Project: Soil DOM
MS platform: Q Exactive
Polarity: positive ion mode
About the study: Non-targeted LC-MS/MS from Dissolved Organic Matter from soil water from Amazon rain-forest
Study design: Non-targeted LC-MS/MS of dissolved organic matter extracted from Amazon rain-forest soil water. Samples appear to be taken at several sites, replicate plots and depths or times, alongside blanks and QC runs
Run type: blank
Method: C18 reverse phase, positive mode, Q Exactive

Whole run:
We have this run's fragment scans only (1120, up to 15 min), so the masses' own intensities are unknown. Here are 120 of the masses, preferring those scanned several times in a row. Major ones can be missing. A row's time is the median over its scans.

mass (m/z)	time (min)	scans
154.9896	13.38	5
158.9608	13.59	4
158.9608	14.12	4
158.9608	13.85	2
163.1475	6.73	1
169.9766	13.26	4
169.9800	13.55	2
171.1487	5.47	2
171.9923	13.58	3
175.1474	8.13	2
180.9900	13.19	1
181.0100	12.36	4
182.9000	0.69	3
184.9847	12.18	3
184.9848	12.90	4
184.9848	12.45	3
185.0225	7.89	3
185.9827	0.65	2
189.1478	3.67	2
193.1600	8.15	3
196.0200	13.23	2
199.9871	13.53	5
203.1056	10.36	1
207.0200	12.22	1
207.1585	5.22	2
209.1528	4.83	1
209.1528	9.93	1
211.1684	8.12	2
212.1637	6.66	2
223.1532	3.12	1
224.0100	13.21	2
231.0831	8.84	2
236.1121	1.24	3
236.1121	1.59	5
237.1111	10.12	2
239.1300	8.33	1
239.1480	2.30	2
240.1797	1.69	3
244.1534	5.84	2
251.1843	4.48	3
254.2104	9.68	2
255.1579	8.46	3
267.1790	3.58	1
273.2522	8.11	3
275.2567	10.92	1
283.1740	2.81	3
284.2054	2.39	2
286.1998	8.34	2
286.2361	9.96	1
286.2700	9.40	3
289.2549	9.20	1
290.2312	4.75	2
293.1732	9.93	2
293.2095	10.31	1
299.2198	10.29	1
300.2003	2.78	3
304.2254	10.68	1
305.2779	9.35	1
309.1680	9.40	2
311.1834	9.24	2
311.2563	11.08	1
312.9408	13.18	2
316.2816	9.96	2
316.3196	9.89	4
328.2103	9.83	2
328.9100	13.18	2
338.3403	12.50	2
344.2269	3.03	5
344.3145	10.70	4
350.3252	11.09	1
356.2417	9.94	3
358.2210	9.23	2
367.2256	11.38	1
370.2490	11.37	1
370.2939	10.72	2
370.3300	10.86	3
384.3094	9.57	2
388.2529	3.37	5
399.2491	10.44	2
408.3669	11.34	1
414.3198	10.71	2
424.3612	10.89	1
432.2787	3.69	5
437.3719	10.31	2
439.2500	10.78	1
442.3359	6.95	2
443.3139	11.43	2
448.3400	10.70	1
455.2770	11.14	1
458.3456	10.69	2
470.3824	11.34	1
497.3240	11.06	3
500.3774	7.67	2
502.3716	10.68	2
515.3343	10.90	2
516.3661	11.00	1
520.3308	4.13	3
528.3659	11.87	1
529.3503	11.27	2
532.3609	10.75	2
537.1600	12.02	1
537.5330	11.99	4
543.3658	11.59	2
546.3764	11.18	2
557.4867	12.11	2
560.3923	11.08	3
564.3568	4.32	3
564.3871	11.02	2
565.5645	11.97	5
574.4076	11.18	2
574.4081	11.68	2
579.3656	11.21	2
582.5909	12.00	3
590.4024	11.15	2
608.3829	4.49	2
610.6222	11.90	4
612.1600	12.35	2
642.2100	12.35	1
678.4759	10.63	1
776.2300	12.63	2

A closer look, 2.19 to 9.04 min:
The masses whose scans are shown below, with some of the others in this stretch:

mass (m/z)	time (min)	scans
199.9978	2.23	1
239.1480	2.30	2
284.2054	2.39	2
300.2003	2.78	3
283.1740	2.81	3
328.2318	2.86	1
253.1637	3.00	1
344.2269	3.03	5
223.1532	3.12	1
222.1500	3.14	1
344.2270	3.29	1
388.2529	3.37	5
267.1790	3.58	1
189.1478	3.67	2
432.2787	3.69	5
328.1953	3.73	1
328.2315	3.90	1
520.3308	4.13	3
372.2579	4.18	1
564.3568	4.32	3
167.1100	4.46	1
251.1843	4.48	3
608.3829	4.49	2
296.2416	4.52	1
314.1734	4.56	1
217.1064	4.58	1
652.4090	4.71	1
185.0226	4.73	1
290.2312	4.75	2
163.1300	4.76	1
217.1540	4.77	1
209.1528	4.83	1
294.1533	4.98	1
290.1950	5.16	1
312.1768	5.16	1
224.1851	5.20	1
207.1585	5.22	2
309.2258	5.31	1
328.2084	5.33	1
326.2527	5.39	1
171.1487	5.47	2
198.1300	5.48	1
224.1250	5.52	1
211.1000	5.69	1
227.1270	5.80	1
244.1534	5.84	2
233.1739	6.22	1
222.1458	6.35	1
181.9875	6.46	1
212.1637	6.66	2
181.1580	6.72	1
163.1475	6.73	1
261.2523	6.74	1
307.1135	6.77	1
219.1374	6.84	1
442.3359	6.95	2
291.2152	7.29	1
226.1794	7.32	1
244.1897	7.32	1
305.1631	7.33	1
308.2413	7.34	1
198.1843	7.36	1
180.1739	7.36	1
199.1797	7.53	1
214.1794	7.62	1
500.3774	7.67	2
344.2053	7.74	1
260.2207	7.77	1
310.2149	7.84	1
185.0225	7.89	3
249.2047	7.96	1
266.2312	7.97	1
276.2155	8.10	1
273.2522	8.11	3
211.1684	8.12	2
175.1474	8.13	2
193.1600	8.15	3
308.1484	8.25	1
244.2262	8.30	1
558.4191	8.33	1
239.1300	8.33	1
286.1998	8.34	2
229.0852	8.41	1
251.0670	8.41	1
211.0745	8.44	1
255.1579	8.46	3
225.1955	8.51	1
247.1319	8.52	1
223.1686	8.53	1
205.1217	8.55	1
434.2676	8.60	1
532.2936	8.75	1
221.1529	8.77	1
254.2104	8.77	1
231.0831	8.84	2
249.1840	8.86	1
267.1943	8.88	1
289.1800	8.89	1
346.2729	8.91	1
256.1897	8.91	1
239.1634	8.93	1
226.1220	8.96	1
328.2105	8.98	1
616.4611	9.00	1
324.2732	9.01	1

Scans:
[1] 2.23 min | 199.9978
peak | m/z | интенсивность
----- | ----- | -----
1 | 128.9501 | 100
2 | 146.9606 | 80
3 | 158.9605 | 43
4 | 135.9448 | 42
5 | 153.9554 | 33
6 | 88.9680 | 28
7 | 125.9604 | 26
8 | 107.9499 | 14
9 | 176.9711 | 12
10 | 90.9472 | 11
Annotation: Reads as inorganic or metal-containing ion.

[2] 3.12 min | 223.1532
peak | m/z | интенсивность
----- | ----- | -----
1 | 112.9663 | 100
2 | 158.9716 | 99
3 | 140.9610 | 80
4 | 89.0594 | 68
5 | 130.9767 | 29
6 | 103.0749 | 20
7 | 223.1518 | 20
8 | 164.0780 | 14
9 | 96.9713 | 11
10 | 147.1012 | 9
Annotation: Tentative composition C10H23O5+. Some main peaks are unassigned, so the spectrum may be mixed.

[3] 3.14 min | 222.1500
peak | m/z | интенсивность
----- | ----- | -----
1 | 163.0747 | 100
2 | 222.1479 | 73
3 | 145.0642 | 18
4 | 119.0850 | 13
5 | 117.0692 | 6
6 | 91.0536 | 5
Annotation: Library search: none. No formula scored well. Low-mass fragments fit 119.0850 C9H11+, 117.0692 C9H9+.

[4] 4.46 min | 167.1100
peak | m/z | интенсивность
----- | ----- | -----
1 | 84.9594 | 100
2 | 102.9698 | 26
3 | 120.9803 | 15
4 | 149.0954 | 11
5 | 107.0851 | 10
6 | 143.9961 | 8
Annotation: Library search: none. No formula scored well.

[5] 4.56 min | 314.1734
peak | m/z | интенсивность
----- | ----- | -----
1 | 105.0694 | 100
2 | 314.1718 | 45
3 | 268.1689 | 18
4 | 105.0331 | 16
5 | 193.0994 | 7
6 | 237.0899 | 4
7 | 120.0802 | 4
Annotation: Precursor ion composition C19H24NO3+; no structure assigned.
Annotated peaks:
- 105.0331: C7H5O+
- 105.0694: C8H9+
- 120.0802: C8H10N+
- 193.0994: C15H13+
- 237.0899: C16H13O2+
- 268.1689: C18H22NO+
- 314.1718: C19H24NO3+ (precursor)

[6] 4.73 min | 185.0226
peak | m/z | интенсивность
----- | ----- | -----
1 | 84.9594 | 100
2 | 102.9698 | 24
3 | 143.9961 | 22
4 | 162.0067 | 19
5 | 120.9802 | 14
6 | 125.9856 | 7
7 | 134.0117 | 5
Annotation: Reads as calcium adduct ion (CaC5H9N2O3+).

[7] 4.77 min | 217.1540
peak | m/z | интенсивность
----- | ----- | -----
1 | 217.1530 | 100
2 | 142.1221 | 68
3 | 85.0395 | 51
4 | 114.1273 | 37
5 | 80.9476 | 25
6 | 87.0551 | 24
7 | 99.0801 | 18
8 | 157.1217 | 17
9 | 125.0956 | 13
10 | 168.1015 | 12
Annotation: Tentative composition C10H21N2O3+.
Annotated peaks:
- 85.0395: C3H5N2O+
- 87.0551: C3H7N2O+
- 99.0801: C6H11O+
- 114.1273: C7H16N+
- 125.0956: C8H13O+
- 142.1221: C8H16NO+
- 157.1217: C9H17O2+
- 168.1015: C9H14NO2+
- 217.1530: C10H21N2O3+ (precursor)

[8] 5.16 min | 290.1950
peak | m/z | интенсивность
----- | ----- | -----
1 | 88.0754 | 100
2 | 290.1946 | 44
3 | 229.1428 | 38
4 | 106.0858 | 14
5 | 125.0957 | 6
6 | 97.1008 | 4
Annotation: C14H28NO5+; most likely C14H27NO5 as [M+H]+. No structure assigned.
Possible structures for C14H27NO5 [M+H]+ (probability):
- O=C(O)CCCCCCCCC(=O)OCCNCCO (in silico): 0.11
- other: 0.89
Annotated peaks:
- 88.0754: C4H10NO+
- 97.1008: C7H13+
- 106.0858: C4H12NO2+
- 125.0957: C8H13O+
- 229.1428: C12H21O4+
- 290.1946: C14H28NO5+ (precursor)

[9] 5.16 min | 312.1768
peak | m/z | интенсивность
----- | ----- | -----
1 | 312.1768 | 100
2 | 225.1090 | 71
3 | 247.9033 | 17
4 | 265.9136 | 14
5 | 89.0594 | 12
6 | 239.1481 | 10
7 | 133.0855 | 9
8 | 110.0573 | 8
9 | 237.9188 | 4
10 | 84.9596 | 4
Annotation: Appears at about the same time as scan 8, and the two masses fit one molecule, C14H27NO5, as [M+H]+ there and [M+Na]+ here. The ion is then C14H27NNaO5+.
Annotated peaks:
- 89.0594: C4H9O2+
- 110.0573: C4H9NNaO+
- 133.0855: C6H13O3+
- 225.1090: C10H18NaO4+
- 312.1768: C14H27NNaO5+ (precursor)

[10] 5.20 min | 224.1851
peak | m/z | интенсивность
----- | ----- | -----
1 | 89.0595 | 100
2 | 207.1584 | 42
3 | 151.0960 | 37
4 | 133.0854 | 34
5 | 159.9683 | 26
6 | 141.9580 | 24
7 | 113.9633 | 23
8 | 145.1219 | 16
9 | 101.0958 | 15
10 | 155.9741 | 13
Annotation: Triethylene glycol monobutyl ether, CCCCOCCOCCOCCO; C10H22O4, [M+NH4]+. No standard was run.
Possible structures for C10H22O4 [M+NH4]+ (probability):
- Triethylene glycol monobutyl ether, CCCCOCCOCCOCCO: 0.99
- other: 0.01
Annotated peaks:
- 89.0595: C4H9O2+
- 101.0958: C6H13O+
- 145.1219: C8H17O2+
- 151.0960: C6H15O4+
- 207.1584: C10H23O4+

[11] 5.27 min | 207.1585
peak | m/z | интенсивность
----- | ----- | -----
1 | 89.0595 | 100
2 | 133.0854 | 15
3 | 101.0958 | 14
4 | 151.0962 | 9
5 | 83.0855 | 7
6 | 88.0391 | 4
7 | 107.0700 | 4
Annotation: Elutes with scan 10, and the two masses fit one molecule, C10H22O4, as [M+NH4]+ there and [M+H]+ here. Triethylene glycol monobutyl ether, CCCCOCCOCCOCCO; C10H22O4, [M+H]+. No standard was run. Class: Organooxygen compounds.
Possible structures for C10H22O4 [M+H]+ (probability):
- Triethylene glycol monobutyl ether, CCCCOCCOCCOCCO: 0.98
- other: 0.02
Annotated peaks:
- 83.0855: C6H11+
- 89.0595: C4H9O2+
- 101.0958: C6H13O+
- 107.0700: C4H11O3+
- 133.0854: C6H13O3+
- 151.0962: C6H15O4+

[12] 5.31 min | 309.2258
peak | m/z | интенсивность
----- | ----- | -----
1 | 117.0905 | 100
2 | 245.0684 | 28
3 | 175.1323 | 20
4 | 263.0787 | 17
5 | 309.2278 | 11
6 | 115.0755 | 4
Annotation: C15H33O6+; most likely C15H32O6 as [M+H]+. No structure assigned.
Possible structures for C15H32O6 [M+H]+ (probability):
- PPG (5), CC(O)COC(C)COC(C)COC(C)COC(C)CO: 0.19
- OCCCOCCCOCCCOCCCOCCCO: 0.10
- CC(O)COCC(C)OC(C)COCC(C)OC(C)CO: 0.08
- CC(O)COC(C)COCC(C)OCC(C)OCC(C)O: 0.05
- CC(O)COCC(C)OCC(C)OCC(C)OCC(C)O (in silico): 0.03
- other: 0.55
Annotated peaks:
- 115.0755: C6H11O2+
- 117.0905: C6H13O2+
- 175.1323: C9H19O3+
- 309.2278: C15H33O6+ (precursor)

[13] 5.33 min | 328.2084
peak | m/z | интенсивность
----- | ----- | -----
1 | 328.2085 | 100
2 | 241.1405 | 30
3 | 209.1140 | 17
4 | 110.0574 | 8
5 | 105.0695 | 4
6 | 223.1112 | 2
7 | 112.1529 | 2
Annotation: Tentative composition C15H31NNaO5+.
Annotated peaks:
- 105.0695: C8H9+
- 110.0574: C4H9NNaO+
- 209.1140: C10H18NaO3+
- 241.1405: C11H22NaO4+
- 328.2085: C15H31NNaO5+ (precursor)

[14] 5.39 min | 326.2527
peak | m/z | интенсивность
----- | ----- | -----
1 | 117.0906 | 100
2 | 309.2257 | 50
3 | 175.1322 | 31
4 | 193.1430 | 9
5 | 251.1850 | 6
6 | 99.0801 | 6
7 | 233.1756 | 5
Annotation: Comes out with scan 12, and the two masses fit one molecule, C15H32O6, as [M+H]+ there and [M+NH4]+ here. Tentatively PPG (5), CC(O)COC(C)COC(C)COC(C)COC(C)CO or a related isomer (C15H32O6, [M+NH4]+). Class: Organooxygen compounds.
Possible structures for C15H32O6 [M+NH4]+ (probability):
- PPG (5), CC(O)COC(C)COC(C)COC(C)COC(C)CO: 0.33
- OCCCOCCCOCCCOCCCOCCCO: 0.22
- CC(O)COCC(C)OCC(C)OCC(C)OCC(C)O (in silico): 0.06
- CC(O)COC(C)COCC(C)OCC(C)OCC(C)O: 0.04
- CC(O)COCC(C)OC(C)COCC(C)OC(C)CO: 0.03
- other: 0.32
Annotated peaks:
- 99.0801: C6H11O+
- 117.0906: C6H13O2+
- 175.1322: C9H19O3+
- 193.1430: C9H21O4+
- 251.1850: C12H27O5+
- 309.2257: C15H33O6+

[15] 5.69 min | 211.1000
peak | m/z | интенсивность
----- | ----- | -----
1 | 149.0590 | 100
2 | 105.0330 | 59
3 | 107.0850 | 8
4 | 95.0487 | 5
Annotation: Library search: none. No formula scored well. Low-mass fragments fit 107.0850 C8H11+.

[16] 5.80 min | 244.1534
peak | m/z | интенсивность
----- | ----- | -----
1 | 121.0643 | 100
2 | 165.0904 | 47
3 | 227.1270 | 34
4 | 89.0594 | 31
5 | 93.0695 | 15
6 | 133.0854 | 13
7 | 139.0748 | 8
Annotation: The ion is C12H22NO4+.
Annotated peaks:
- 89.0594: C4H9O2+
- 93.0695: C7H9+
- 121.0643: C8H9O+
- 133.0854: C6H13O3+
- 139.0748: C8H11O2+
- 165.0904: C10H13O2+
- 227.1270: C12H19O4+

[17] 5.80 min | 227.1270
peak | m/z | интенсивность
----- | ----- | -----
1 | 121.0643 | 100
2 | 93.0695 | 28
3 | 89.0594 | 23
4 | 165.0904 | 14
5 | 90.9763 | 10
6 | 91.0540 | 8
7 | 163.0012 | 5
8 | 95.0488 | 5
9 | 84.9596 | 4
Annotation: Tentatively 2-[2-(2-phenoxyethoxy)ethoxy]ethanol, OCCOCCOCCOc1ccccc1 (C12H18O4, [M+H]+).
Possible structures for C12H18O4 [M+H]+ (probability):
- 2-[2-(2-phenoxyethoxy)ethoxy]ethanol, OCCOCCOCCOc1ccccc1: 0.53
- other: 0.47
Annotated peaks:
- 89.0594: C4H9O2+
- 91.0540: C7H7+
- 93.0695: C7H9+
- 95.0488: C6H7O+
- 121.0643: C8H9O+
- 165.0904: C10H13O2+

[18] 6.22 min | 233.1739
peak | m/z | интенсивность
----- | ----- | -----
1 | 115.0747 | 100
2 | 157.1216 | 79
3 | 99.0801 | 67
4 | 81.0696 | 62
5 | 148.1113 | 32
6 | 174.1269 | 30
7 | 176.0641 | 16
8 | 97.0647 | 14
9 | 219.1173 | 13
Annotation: The ion is C12H25O4+.
Annotated peaks:
- 81.0696: C6H9+
- 97.0647: C6H9O+
- 99.0801: C6H11O+
- 115.0747: C6H11O2+
- 157.1216: C9H17O2+

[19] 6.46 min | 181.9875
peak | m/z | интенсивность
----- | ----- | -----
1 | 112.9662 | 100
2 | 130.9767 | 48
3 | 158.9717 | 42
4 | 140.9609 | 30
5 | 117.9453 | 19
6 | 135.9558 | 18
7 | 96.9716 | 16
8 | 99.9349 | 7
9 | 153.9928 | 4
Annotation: Reads as inorganic or metal-containing ion.

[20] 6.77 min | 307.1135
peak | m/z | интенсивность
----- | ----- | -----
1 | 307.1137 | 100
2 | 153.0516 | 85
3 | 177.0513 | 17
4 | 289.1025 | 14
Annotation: The ion is C14H20NaO6+.
Annotated peaks:
- 153.0516: C6H10NaO3+
- 177.0513: C8H10NaO3+
- 289.1025: C14H18NaO5+
- 307.1137: C14H20NaO6+ (precursor)

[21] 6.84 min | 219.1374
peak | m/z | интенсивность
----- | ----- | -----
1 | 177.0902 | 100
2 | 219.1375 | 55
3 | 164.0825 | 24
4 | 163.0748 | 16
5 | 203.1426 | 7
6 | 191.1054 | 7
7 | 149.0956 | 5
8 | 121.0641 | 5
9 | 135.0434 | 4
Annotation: The ion is C14H19O2+.
Possible structures for C14H18O2 [M+H]+ (probability):
- 2,2,7,7-tetramethyl-3,6-dihydrofuro[3,2-g][1]benzofuran, CC1(C)Cc2ccc3c(c2O1)OC(C)(C)C3: 0.08
- 3,8-dimethyl-2,3,4,7,8,9-hexahydropyrano[2,3-g]chromene, CC1COc2cc3c(cc2C1)OCC(C)C3: 0.05
- 2,2-dimethyl-7-(2-methylprop-2-enoxy)-3H-1-benzofuran, C=C(C)COc1cccc2c1OC(C)(C)C2: 0.04
- other: 0.83
Annotated peaks:
- 121.0641: C8H9O+
- 135.0434: C8H7O2+
- 149.0956: C10H13O+
- 163.0748: C10H11O2+
- 164.0825: C10H12O2+•
- 177.0902: C11H13O2+
- 191.1054: C12H15O2+
- 219.1375: C14H19O2+ (precursor)

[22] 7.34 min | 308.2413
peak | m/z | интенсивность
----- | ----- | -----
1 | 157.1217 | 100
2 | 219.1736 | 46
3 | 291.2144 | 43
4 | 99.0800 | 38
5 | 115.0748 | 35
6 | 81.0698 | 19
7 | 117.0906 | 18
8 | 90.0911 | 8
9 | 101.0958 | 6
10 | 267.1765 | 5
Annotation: C15H34NO5+; most likely C15H30O5 as [M+NH4]+. No structure assigned.
Annotated peaks:
- 81.0698: C6H9+
- 99.0800: C6H11O+
- 101.0958: C6H13O+
- 115.0748: C6H11O2+
- 117.0906: C6H13O2+
- 157.1217: C9H17O2+
- 219.1736: C15H23O+
- 291.2144: C15H31O5+

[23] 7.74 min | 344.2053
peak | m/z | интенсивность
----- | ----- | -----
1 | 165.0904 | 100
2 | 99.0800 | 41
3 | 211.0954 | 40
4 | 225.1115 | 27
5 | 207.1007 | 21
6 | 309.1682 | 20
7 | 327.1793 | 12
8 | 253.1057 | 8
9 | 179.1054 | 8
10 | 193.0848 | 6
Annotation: The ion is C17H30NO6+.
Annotated peaks:
- 99.0800: C6H11O+
- 165.0904: C10H13O2+
- 179.1054: C11H15O2+
- 211.0954: C11H15O4+
- 225.1115: C12H17O4+
- 309.1682: C17H25O5+
- 327.1793: C17H27O6+

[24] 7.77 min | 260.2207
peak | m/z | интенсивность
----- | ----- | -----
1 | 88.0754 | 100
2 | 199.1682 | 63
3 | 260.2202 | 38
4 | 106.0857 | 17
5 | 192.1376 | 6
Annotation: C14H30NO3+; most likely C14H29NO3 as [M+H]+. No structure assigned.
Annotated peaks:
- 88.0754: C4H10NO+
- 106.0857: C4H12NO2+
- 199.1682: C12H23O2+
- 260.2202: C14H30NO3+ (precursor)

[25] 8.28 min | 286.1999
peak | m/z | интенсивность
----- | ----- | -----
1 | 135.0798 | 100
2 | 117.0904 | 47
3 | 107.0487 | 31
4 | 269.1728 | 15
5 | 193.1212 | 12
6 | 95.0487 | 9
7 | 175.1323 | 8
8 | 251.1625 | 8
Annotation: The ion is C15H28NO4+. Class: Phenol ethers.
Annotated peaks:
- 95.0487: C6H7O+
- 107.0487: C7H7O+
- 117.0904: C6H13O2+
- 135.0798: C9H11O+
- 175.1323: C9H19O3+
- 193.1212: C12H17O2+
- 251.1625: C15H23O3+
- 269.1728: C15H25O4+

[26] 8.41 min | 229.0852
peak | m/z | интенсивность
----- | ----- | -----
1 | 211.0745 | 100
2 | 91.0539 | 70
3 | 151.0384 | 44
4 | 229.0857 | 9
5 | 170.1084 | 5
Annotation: C14H13O3+; most likely C14H12O3 as [M+H]+. No structure assigned.
Possible structures for C14H12O3 [M+H]+ (probability):
- 5-benzyl-2-hydroxybenzoic acid, O=C(O)c1cc(Cc2ccccc2)ccc1O: 0.38
- other: 0.62
Annotated peaks:
- 91.0539: C7H7+
- 151.0384: C8H7O3+
- 211.0745: C14H11O2+
- 229.0857: C14H13O3+ (precursor)

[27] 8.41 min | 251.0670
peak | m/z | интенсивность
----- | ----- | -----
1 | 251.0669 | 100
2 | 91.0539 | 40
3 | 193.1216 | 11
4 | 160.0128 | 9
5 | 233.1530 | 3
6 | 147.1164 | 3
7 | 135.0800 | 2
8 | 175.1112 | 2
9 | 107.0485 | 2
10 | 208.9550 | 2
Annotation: Appears at about the same time as scan 26, and together they fit one molecule, C14H12O3, as [M+H]+ there and [M+Na]+ here. Tentatively 5-benzyl-2-hydroxybenzoic acid, O=C(O)c1cc(Cc2ccccc2)ccc1O (C14H12O3, [M+Na]+). Another ion of the same compound would help confirm this.
Annotated peaks:
- 91.0539: C7H7+
- 107.0485: C7H7O+
- 160.0128: C7H5NaO3+•
- 251.0669: C14H12NaO3+ (precursor)

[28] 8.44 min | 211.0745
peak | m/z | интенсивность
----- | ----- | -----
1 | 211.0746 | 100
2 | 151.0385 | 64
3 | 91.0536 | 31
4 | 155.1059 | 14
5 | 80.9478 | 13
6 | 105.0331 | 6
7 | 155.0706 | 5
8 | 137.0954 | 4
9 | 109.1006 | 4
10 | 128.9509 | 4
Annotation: Comes out with scan 26, and together they fit one molecule, C14H12O3, as [M+H]+ there and [M+H-H2O]+ here. So this ion is probably C14H11O2+.

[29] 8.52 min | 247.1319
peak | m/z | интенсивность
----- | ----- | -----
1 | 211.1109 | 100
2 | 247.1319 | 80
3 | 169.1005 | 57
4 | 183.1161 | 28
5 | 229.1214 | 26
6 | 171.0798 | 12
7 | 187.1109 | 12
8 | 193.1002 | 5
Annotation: The ion is C15H19O3+.
Annotated peaks:
- 169.1005: C13H13+
- 171.0798: C12H11O+
- 183.1161: C14H15+
- 187.1109: C13H15O+
- 193.1002: C15H13+
- 211.1109: C15H15O+
- 229.1214: C15H17O2+
- 247.1319: C15H19O3+ (precursor)

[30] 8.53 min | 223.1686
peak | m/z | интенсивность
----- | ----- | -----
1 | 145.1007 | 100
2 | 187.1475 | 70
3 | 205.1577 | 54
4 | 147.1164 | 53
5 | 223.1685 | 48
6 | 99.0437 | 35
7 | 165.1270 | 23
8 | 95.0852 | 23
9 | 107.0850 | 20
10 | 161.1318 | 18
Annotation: C14H23O2+; most likely C14H22O2 as [M+H]+. No structure assigned.
Annotated peaks:
- 95.0852: C7H11+
- 99.0437: C5H7O2+
- 107.0850: C8H11+
- 145.1007: C11H13+
- 147.1164: C11H15+
- 161.1318: C12H17+
- 165.1270: C11H17O+
- 187.1475: C14H19+
- 205.1577: C14H21O+
- 223.1685: C14H23O2+ (precursor)

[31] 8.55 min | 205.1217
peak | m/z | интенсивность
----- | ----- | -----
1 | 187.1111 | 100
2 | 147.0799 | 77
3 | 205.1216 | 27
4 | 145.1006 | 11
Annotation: The ion is C13H17O2+.
Annotated peaks:
- 145.1006: C11H13+
- 147.0799: C10H11O+
- 187.1111: C13H15O+
- 205.1216: C13H17O2+ (precursor)

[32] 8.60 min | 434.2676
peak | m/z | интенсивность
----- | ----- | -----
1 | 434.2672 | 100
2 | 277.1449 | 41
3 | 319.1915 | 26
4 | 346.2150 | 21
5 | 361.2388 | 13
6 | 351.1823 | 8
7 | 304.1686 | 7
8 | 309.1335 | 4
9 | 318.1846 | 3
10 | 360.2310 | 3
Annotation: Tentative composition C28H36NO3+.
Annotated peaks:
- 277.1449: C19H19NO+•
- 304.1686: C21H22NO+
- 318.1846: C22H24NO+
- 319.1915: C22H25NO+•
- 346.2150: C24H28NO+
- 351.1823: C22H25NO3+•
- 360.2310: C25H30NO+
- 361.2388: C25H31NO+•
- 434.2672: C28H36NO3+ (precursor)

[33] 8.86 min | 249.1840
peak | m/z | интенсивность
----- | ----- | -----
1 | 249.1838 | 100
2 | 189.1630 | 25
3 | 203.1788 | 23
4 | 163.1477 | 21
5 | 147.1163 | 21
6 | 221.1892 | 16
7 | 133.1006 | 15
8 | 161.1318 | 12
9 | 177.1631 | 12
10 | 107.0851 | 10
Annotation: The ion is C16H25O2+.
Annotated peaks:
- 107.0851: C8H11+
- 133.1006: C10H13+
- 147.1163: C11H15+
- 161.1318: C12H17+
- 163.1477: C12H19+
- 177.1631: C13H21+
- 189.1630: C14H21+
- 203.1788: C15H23+
- 221.1892: C15H25O+
- 249.1838: C16H25O2+ (precursor)

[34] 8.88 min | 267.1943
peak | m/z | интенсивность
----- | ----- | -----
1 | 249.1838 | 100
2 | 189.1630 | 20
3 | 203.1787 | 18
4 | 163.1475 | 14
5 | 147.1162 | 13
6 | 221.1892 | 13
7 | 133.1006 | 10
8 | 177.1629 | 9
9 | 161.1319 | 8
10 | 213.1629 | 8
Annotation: C16H27O3+; most likely C16H26O3 as [M+H]+. No structure assigned.
Annotated peaks:
- 133.1006: C10H13+
- 147.1162: C11H15+
- 161.1319: C12H17+
- 163.1475: C12H19+
- 177.1629: C13H21+
- 189.1630: C14H21+
- 203.1787: C15H23+
- 213.1629: C16H21+
- 221.1892: C15H25O+
- 249.1838: C16H25O2+

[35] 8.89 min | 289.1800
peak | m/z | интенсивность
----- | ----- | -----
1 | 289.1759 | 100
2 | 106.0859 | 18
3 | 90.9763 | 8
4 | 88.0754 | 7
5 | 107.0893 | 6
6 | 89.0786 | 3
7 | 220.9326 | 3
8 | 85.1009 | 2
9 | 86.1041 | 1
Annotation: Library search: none. No formula scored well. Low-mass fragments fit 88.0754 C4H10NO+, 85.1009 C6H13+.

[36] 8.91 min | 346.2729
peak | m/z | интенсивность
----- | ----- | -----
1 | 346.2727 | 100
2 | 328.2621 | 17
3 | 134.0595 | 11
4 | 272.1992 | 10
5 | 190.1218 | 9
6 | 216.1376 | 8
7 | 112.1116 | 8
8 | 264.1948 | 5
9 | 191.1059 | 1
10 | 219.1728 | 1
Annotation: C22H36NO2+; most likely C22H35NO2 as [M+H]+. No structure assigned.
Possible structures for C22H35NO2 [M+H]+ (probability):
- CC(C)(C)c1cc(C(=O)CNC2CCCCC2)cc(C(C)(C)C)c1O (in silico): 0.24
- other: 0.76
Annotated peaks:
- 112.1116: C7H14N+
- 134.0595: C8H8NO+
- 190.1218: C12H16NO+
- 191.1059: C12H15O2+
- 216.1376: C14H18NO+
- 219.1728: C15H23O+
- 264.1948: C16H26NO2+
- 272.1992: C18H26NO+
- 328.2621: C22H34NO+
- 346.2727: C22H36NO2+ (precursor)

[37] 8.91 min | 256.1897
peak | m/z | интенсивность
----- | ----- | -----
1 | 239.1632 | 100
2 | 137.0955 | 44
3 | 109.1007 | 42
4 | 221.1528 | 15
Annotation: The ion is C14H26NO3+.
Annotated peaks:
- 109.1007: C8H13+
- 137.0955: C9H13O+
- 221.1528: C14H21O2+
- 239.1632: C14H23O3+

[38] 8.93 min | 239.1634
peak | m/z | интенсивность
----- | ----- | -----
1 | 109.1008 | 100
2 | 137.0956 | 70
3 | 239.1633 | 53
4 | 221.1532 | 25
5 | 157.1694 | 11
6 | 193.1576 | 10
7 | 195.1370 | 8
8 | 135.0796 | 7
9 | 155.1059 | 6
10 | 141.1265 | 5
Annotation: The ion is C14H23O3+.
Annotated peaks:
- 109.1008: C8H13+
- 135.0796: C9H11O+
- 137.0956: C9H13O+
- 141.1265: C9H17O+
- 155.1059: C9H15O2+
- 193.1576: C13H21O+
- 195.1370: C12H19O2+
- 221.1532: C14H21O2+
- 239.1633: C14H23O3+ (precursor)

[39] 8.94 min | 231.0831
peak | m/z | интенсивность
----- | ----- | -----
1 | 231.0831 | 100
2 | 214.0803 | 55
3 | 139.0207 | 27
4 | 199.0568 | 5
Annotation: The ion is C14H15OS+.
Annotated peaks:
- 139.0207: C7H7OS+
- 199.0568: C13H11S+
- 214.0803: C14H14S+•
- 231.0831: C14H15OS+ (precursor)

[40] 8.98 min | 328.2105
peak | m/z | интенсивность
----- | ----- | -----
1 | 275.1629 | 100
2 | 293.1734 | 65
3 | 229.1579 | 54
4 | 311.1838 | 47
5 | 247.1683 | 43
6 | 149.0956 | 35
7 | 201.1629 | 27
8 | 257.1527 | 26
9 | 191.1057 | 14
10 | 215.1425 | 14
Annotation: C17H30NO5+; most likely C17H26O5 as [M+NH4]+. No structure assigned.
Annotated peaks:
- 149.0956: C10H13O+
- 201.1629: C15H21+
- 215.1425: C15H19O+
- 229.1579: C16H21O+
- 247.1683: C16H23O2+
- 257.1527: C17H21O2+
- 275.1629: C17H23O3+
- 293.1734: C17H25O4+
- 311.1838: C17H27O5+

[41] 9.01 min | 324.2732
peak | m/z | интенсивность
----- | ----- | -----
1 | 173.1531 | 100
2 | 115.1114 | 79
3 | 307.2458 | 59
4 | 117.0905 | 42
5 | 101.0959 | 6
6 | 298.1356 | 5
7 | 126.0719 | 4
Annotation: C16H38NO5+; most likely C16H34O5 as [M+NH4]+. No structure assigned. Class: Organooxygen compounds.
Possible structures for C16H34O5 [M+NH4]+ (probability):
- CCCCOCC(C)OCC(C)OCC(C)OCC(C)O: 0.45
- 3-[3-[3-(3-butoxypropoxy)propoxy]propoxy]propan-1-ol, CCCCOCCCOCCCOCCCOCCCO: 0.16
- 2-[2-[2-(2-butoxypropoxy)propoxy]propoxy]propan-1-ol, CCCCOC(C)COC(C)COC(C)COC(C)CO: 0.04
- other: 0.35
Annotated peaks:
- 101.0959: C6H13O+
- 115.1114: C7H15O+
- 117.0905: C6H13O2+
- 173.1531: C10H21O2+
- 307.2458: C16H35O5+

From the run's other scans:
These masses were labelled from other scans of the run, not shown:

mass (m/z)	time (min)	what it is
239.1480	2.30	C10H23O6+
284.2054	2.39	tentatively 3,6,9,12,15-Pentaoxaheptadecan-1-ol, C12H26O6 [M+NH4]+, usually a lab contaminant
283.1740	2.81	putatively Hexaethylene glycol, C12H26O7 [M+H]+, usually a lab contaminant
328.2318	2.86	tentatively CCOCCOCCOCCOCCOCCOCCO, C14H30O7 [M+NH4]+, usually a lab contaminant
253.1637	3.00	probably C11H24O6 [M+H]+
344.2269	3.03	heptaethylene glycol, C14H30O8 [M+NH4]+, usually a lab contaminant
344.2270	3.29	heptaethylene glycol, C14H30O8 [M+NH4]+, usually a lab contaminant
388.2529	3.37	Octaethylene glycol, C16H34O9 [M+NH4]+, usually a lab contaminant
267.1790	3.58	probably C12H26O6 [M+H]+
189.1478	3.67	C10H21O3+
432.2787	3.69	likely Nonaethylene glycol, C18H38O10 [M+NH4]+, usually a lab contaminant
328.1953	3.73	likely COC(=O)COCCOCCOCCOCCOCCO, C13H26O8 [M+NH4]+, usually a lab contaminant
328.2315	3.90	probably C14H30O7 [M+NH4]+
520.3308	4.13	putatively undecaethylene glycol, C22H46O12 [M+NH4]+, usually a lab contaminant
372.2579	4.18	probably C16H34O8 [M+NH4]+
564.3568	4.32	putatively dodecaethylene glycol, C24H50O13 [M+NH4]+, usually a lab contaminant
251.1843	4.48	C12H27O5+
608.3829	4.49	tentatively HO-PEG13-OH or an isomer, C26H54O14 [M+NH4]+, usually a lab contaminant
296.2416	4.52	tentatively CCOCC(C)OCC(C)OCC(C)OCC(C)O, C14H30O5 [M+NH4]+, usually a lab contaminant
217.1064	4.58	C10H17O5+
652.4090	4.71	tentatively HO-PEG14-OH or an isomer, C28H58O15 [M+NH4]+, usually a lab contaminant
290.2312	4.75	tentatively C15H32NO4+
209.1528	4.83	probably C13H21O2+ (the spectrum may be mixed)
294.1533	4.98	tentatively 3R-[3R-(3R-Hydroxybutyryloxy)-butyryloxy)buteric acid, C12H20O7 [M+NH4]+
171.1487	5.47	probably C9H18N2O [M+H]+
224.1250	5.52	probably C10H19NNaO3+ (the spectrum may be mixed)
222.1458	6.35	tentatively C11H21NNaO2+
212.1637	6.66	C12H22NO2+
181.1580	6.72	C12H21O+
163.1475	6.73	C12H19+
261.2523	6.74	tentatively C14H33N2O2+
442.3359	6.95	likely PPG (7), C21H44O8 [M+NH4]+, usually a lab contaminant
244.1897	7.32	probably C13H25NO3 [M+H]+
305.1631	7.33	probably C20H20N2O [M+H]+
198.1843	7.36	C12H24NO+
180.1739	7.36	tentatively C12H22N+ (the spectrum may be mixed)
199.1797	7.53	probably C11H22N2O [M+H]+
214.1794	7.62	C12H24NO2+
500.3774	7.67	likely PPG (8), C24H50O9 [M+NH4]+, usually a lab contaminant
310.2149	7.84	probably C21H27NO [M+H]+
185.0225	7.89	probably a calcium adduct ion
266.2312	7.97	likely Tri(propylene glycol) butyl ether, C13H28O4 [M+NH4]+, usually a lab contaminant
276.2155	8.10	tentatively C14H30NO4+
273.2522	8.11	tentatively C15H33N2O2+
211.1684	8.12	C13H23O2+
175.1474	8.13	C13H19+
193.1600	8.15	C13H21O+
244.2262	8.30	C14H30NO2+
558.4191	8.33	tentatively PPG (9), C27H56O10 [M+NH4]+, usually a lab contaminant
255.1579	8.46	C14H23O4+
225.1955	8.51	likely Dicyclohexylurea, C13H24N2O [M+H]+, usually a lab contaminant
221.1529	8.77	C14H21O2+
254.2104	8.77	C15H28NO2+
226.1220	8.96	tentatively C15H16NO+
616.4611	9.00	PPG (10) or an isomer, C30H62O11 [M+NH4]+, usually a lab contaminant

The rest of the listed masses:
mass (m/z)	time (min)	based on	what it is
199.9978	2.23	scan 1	probably an inorganic or metal-containing ion
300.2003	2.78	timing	probably [M+NH4]+ of the molecule that gives 283.1740 (putatively Hexaethylene glycol), usually a lab contaminant
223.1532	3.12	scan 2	tentatively C10H23O5+ (the spectrum may be mixed)
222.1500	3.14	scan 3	unlabelled
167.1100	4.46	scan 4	unlabelled
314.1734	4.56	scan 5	C19H24NO3+
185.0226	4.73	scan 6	probably a calcium adduct ion
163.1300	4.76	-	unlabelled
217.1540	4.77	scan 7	tentatively C10H21N2O3+
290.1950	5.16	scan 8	probably C14H27NO5 [M+H]+
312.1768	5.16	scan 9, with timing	probably [M+Na]+ of the molecule that gives 290.1950 (C14H27NO5)
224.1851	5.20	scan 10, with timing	probably [M+NH4]+ of the molecule that gives 207.1585 (Triethylene glycol monobutyl ether), usually a lab contaminant
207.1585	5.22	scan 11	Triethylene glycol monobutyl ether, C10H22O4 [M+H]+, usually a lab contaminant
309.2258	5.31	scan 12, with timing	probably [M+H]+ of the molecule that gives 326.2527 (tentatively PPG (5) or an isomer), usually a lab contaminant
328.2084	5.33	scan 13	tentatively C15H31NNaO5+
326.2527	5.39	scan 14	tentatively PPG (5) or an isomer, C15H32O6 [M+NH4]+, usually a lab contaminant
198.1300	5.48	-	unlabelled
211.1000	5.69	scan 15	unlabelled
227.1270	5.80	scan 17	tentatively 2-[2-(2-phenoxyethoxy)ethoxy]ethanol, C12H18O4 [M+H]+, usually a lab contaminant
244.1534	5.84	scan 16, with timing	probably [M+NH4]+ of the molecule that gives 227.1270 (tentatively 2-[2-(2-phenoxyethoxy)ethoxy]ethanol), usually a lab contaminant
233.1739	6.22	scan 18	C12H25O4+
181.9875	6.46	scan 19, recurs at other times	probably an inorganic or metal-containing ion (perhaps background, or a peak's tail)
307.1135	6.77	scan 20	C14H20NaO6+
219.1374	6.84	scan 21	C14H19O2+
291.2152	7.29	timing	probably [M+H]+ of the molecule that gives 308.2413 (C15H30O5)
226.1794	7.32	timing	probably [M+H-H2O]+ of the molecule that gives 244.1897 (C13H25NO3)
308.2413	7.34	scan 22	probably C15H30O5 [M+NH4]+
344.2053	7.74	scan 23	C17H30NO6+
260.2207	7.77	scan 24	probably C14H29NO3 [M+H]+
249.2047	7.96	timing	probably [M+H]+ of the molecule that gives 266.2312 (likely Tri(propylene glycol) butyl ether), usually a lab contaminant
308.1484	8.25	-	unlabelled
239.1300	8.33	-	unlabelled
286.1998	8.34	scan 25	C15H28NO4+
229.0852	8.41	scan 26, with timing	probably [M+H]+ of the molecule that gives 251.0670 (tentatively 5-benzyl-2-hydroxybenzoic acid)
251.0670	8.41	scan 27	tentatively 5-benzyl-2-hydroxybenzoic acid, C14H12O3 [M+Na]+
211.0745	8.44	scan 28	tentatively C14H11O2+
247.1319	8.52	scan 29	C15H19O3+
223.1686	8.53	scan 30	probably C14H22O2 [M+H]+
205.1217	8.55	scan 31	C13H17O2+
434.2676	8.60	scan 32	tentatively C28H36NO3+
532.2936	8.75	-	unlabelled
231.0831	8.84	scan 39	C14H15OS+
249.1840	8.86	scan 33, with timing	probably [M+H-H2O]+ of the molecule that gives 267.1943 (C16H26O3)
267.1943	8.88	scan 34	probably C16H26O3 [M+H]+
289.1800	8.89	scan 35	unlabelled
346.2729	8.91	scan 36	probably C22H35NO2 [M+H]+
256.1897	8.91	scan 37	C14H26NO3+
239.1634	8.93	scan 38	C14H23O3+
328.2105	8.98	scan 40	probably C17H26O5 [M+NH4]+
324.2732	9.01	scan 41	probably C16H34O5 [M+NH4]+

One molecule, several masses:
- At 2.81 min, 2 masses probably come from one molecule, putatively Hexaethylene glycol (C12H26O7), usually a lab contaminant: 283.1740 [M+H]+ and 300.2003 [M+NH4]+.
- At 5.16 min, 2 masses probably come from one molecule, C14H27NO5: 290.1950 [M+H]+ and 312.1768 [M+Na]+.
- At 5.22 min, 2 masses probably come from one molecule, Triethylene glycol monobutyl ether (C10H22O4), usually a lab contaminant: 207.1585 [M+H]+ and 224.1851 [M+NH4]+.
- At 5.39 min, 2 masses probably come from one molecule, tentatively PPG (5) or an isomer (C15H32O6), usually a lab contaminant: 326.2527 [M+NH4]+ and 309.2258 [M+H]+.
- At 5.80 min, 2 masses probably come from one molecule, tentatively 2-[2-(2-phenoxyethoxy)ethoxy]ethanol (C12H18O4), usually a lab contaminant: 227.1270 [M+H]+ and 244.1534 [M+NH4]+.
- At 7.32 min, 2 masses probably come from one molecule, C13H25NO3: 244.1897 [M+H]+ and 226.1794 [M+H-H2O]+.
- At 7.34 min, 2 masses probably come from one molecule, C15H30O5: 308.2413 [M+NH4]+ and 291.2152 [M+H]+.
- At 7.97 min, 2 masses probably come from one molecule, likely Tri(propylene glycol) butyl ether (C13H28O4), usually a lab contaminant: 266.2312 [M+NH4]+ and 249.2047 [M+H]+.
- At 8.41 min, 2 masses probably come from one molecule, tentatively 5-benzyl-2-hydroxybenzoic acid (C14H12O3): 251.0670 [M+Na]+ and 229.0852 [M+H]+.
- At 8.88 min, 2 masses probably come from one molecule, C16H26O3: 267.1943 [M+H]+ and 249.1840 [M+H-H2O]+.